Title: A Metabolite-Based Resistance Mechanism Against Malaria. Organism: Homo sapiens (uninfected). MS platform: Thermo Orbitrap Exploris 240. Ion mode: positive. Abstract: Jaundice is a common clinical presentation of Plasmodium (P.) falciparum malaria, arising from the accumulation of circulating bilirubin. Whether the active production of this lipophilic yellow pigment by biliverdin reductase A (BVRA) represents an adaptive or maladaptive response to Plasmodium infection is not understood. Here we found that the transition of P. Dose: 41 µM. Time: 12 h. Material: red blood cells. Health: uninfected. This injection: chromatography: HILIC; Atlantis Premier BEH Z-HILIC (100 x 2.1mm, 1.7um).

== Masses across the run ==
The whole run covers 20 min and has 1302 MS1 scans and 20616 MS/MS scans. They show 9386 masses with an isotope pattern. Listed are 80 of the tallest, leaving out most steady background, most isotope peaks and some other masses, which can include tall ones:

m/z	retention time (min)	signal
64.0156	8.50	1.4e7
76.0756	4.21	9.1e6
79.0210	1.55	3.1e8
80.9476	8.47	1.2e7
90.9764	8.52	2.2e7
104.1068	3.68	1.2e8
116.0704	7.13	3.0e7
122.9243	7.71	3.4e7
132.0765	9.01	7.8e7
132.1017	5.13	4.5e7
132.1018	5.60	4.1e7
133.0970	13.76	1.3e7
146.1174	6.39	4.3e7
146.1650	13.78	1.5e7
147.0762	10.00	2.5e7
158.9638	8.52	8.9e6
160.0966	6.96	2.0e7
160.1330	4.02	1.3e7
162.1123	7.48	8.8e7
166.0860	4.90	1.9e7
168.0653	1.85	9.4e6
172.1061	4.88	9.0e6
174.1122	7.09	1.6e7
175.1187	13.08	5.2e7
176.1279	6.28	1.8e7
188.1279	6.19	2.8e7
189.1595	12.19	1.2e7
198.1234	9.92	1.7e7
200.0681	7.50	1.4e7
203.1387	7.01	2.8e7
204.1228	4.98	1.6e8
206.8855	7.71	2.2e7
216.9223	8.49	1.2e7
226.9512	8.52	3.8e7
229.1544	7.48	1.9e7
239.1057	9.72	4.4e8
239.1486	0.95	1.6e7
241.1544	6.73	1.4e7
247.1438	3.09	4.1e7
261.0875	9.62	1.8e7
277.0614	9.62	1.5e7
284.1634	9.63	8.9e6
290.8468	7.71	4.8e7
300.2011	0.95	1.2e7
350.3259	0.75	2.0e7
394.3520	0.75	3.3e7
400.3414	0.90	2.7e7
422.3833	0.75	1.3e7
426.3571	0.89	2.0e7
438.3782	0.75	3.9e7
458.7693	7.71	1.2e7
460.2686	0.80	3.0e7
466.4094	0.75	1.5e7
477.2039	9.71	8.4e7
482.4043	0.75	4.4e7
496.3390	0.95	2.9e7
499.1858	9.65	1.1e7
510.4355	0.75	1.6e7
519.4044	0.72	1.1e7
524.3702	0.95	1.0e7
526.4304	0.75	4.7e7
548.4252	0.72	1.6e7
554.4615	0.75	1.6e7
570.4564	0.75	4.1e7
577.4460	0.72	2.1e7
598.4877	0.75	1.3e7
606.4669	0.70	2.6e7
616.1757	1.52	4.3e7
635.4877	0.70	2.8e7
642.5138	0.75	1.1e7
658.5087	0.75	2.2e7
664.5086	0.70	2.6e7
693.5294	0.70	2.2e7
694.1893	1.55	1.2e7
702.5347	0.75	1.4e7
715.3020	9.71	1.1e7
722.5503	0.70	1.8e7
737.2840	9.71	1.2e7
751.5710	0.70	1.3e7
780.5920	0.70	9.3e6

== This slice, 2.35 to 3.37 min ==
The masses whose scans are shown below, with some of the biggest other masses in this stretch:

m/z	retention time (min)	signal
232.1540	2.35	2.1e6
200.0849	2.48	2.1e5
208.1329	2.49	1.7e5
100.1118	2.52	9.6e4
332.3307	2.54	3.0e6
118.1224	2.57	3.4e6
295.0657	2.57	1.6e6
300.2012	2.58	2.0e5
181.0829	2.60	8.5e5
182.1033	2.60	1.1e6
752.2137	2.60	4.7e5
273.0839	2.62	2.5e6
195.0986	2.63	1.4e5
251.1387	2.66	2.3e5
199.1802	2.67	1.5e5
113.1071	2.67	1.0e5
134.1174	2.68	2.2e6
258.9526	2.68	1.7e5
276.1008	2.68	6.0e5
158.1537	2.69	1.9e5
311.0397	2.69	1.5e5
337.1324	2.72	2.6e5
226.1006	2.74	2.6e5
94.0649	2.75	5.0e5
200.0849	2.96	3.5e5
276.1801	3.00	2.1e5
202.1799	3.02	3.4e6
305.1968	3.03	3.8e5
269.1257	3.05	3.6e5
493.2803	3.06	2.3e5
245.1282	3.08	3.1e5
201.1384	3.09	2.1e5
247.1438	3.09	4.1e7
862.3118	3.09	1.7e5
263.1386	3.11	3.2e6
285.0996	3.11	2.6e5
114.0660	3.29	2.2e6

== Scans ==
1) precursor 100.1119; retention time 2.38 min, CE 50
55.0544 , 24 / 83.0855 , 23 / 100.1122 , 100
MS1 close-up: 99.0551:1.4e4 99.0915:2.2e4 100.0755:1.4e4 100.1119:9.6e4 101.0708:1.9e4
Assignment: The ion is C6H14N+.
Fragment ions:
100.1122: precursor
83.0855: C6H11+
55.0544: C4H7+

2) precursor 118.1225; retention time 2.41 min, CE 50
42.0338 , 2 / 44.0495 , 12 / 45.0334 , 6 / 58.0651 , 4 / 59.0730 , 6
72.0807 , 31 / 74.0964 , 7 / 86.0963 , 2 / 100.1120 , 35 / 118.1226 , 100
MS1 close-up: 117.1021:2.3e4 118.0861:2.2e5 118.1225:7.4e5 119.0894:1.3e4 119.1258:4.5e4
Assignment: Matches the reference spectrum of N,N-Diethylethanolamine. Formula C6H15NO, ion [M+H]+, structure CCN(CC)CCO. (Organic nitrogen compounds / Organonitrogen compounds).
Fragment ions:
118.1226: precursor
100.1120: C6H14N+
74.0964: C4H12N+
72.0807: C4H10N+
45.0334: C2H5O+
44.0495: C2H6N+

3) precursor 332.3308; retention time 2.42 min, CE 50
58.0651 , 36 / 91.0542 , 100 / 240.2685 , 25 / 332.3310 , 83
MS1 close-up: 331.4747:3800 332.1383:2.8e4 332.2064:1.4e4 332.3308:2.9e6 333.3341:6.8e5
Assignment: The ion is C23H42N+. Class: Benzene and substituted derivatives.
Fragment ions:
332.3310: precursor
240.2685: C16H34N+
91.0542: C7H7+
58.0651: C3H8N+

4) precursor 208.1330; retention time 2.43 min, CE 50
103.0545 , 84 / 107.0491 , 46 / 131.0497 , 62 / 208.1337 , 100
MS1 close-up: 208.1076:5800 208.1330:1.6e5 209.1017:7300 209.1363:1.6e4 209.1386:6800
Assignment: The ion is C12H18NO2+.
Fragment ions:
208.1337: precursor
131.0497: C9H7O+
107.0491: C7H7O+
103.0545: C8H7+

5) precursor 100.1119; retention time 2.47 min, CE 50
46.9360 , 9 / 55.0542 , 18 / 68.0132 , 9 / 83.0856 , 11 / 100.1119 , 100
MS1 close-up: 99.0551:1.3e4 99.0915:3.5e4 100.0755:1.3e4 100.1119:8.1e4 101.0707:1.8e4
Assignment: The ion is C6H14N+. Class: Organonitrogen compounds.
Fragment ions:
100.1119: precursor
83.0856: C6H11+
55.0542: C4H7+

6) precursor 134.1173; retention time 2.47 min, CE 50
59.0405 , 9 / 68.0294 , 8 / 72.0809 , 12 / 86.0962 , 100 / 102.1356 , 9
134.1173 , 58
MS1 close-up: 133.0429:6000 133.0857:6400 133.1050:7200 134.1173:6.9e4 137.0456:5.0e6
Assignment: The ion is C6H16NO2+.
Fragment ions:
134.1173: precursor
86.0962: C5H12N+
72.0809: C4H10N+

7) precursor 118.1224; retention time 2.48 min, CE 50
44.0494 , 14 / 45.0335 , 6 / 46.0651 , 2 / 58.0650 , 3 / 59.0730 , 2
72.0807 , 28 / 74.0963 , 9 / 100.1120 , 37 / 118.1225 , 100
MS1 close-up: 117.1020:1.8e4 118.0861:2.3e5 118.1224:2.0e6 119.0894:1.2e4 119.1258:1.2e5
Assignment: Putatively N,N-Diethylethanolamine (C6H15NO, [M+H]+): CCN(CC)CCO. Class: Organonitrogen compounds.
Fragment ions:
118.1225: precursor
100.1120: C6H14N+
74.0963: C4H12N+
72.0807: C4H10N+
45.0335: C2H5O+
44.0494: C2H6N+

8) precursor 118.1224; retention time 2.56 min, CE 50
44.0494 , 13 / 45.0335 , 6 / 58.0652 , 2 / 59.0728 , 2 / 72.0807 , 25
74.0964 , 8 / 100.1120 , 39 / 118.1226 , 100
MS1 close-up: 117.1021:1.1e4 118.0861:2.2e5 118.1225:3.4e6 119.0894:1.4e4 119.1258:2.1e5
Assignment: Putatively N,N-Diethylethanolamine (C6H15NO, [M+H]+): CCN(CC)CCO. (Organic nitrogen compounds / Organonitrogen compounds).
Fragment ions:
118.1226: precursor
100.1120: C6H14N+
74.0964: C4H12N+
72.0807: C4H10N+
45.0335: C2H5O+
44.0494: C2H6N+

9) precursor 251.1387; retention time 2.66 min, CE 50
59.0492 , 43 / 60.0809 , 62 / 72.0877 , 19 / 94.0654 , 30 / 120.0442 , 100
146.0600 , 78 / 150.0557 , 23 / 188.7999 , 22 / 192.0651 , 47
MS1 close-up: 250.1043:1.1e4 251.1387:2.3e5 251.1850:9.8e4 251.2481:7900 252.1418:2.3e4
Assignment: The ion is C13H19N2O3+.
Fragment ions:
192.0651: C10H10NO3+
150.0557: C8H8NO2+
146.0600: C9H8NO+
120.0442: C7H6NO+
94.0654: C6H8N+
60.0809: C3H10N+
59.0492: C3H7O+

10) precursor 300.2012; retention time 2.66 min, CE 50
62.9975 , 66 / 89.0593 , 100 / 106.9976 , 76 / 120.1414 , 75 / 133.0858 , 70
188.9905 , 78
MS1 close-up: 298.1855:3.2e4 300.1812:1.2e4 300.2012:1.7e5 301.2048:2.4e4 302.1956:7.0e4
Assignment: The ion is C12H30NO7+. This ion alone may not settle the call.
Fragment ions:
133.0858: C6H13O3+
106.9976: C2H3O5+
89.0593: C4H9O2+

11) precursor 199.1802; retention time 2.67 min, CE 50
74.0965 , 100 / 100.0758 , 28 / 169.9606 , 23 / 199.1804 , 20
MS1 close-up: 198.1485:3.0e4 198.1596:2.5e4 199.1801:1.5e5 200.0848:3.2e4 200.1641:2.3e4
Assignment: C11H23N2O+; most likely C11H22N2O as [M+H]+. No structure assigned. Class: Organic carbonic acids and derivatives.
Fragment ions:
199.1804: precursor
100.0758: C5H10NO+
74.0965: C4H12N+
Ranked candidates for C11H22N2O [M+H]+:
3-cyclohexyl-1,1-diethylurea, CCN(CC)C(=O)NC1CCCCC1 (37%)
other (63%)

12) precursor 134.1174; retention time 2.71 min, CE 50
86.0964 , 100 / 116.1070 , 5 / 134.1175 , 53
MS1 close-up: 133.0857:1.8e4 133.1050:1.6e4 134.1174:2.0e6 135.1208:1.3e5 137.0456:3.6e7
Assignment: The ion is C6H16NO2+. Class: Organonitrogen compounds.
Fragment ions:
134.1175: precursor
116.1070: C6H14NO+
86.0964: C5H12N+

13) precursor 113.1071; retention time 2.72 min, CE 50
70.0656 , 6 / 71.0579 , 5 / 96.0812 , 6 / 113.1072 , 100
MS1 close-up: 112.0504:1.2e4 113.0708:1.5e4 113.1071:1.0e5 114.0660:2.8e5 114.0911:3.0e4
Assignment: The ion is C6H13N2+.
Fragment ions:
113.1072: precursor
96.0812: C6H10N+
70.0656: C4H8N+

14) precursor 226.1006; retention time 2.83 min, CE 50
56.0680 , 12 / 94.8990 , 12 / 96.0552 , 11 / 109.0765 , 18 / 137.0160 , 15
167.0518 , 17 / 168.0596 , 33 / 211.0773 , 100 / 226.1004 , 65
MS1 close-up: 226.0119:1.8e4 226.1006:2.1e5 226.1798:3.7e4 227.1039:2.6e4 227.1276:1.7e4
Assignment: C10H16N3OS+; most likely C10H15N3OS as [M+H]+. No structure assigned.
Fragment ions:
226.1004: precursor
211.0773: C9H13N3OS+•
168.0596: C7H10N3S+
167.0518: C9H11OS+
137.0160: C6H5N2S+
109.0765: C6H9N2+
96.0552: C4H6N3+

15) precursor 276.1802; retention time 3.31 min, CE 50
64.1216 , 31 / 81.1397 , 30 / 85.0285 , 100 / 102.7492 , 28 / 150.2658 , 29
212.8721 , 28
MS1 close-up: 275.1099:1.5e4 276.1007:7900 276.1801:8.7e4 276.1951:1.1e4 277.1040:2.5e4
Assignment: The ion is C13H26NO5+. A better scan would help confirm this. Some main peaks are unassigned, so the spectrum may be mixed.

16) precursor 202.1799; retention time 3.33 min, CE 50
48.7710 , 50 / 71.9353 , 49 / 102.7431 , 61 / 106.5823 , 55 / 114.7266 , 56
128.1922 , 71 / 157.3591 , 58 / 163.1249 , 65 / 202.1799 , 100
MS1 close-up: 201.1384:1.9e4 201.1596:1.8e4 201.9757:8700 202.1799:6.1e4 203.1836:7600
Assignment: The ion is C11H24NO2+. A better scan would help confirm this. Some main peaks are unassigned, so the spectrum may be mixed.

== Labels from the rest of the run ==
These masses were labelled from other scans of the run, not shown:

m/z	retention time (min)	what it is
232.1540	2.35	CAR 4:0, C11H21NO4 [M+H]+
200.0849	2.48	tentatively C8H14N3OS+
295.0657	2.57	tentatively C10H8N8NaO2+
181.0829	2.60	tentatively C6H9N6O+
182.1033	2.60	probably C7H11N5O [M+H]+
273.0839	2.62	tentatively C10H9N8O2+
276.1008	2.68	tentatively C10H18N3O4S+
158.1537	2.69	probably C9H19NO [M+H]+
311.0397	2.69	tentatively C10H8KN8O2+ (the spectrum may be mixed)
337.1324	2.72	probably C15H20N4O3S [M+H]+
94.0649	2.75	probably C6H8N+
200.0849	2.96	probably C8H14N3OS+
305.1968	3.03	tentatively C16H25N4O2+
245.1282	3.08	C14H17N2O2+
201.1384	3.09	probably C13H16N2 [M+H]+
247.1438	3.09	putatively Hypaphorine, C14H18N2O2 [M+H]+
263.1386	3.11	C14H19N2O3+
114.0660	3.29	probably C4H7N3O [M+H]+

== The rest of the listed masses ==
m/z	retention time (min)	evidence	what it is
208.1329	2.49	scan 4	C12H18NO2+
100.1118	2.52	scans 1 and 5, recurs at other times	C6H14N+ (perhaps background, or a peak's tail)
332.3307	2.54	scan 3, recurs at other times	C23H42N+ (perhaps background, or a peak's tail)
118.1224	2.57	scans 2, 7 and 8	putatively N,N-Diethylethanolamine, C6H15NO [M+H]+, usually a lab contaminant
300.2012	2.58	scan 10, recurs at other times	probably C12H30NO7+ (perhaps background, or a peak's tail)
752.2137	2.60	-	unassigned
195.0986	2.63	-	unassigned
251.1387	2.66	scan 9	C13H19N2O3+
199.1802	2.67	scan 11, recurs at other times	probably C11H22N2O [M+H]+ (perhaps background, or a peak's tail)
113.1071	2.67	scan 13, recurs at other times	C6H13N2+ (perhaps background, or a peak's tail)
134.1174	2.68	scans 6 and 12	C6H16NO2+
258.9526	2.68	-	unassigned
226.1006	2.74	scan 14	probably C10H15N3OS [M+H]+
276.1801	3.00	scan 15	probably C13H26NO5+ (the spectrum may be mixed)
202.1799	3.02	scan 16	probably C11H24NO2+ (the spectrum may be mixed)
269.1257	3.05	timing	probably [M+Na]+ of the molecule that gives 247.1438 (putatively Hypaphorine)
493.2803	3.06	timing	probably [2M+H]+ of the molecule that gives 247.1438 (putatively Hypaphorine)
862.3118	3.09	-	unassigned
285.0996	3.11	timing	probably [M+K]+ of the molecule that gives 247.1438 (putatively Hypaphorine)

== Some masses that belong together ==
- At 3.09 min, 4 masses probably come from one molecule, putatively Hypaphorine (C14H18N2O2): 247.1438 [M+H]+, 269.1257 [M+Na]+, 285.0996 [M+K]+ and 493.2803 [2M+H]+.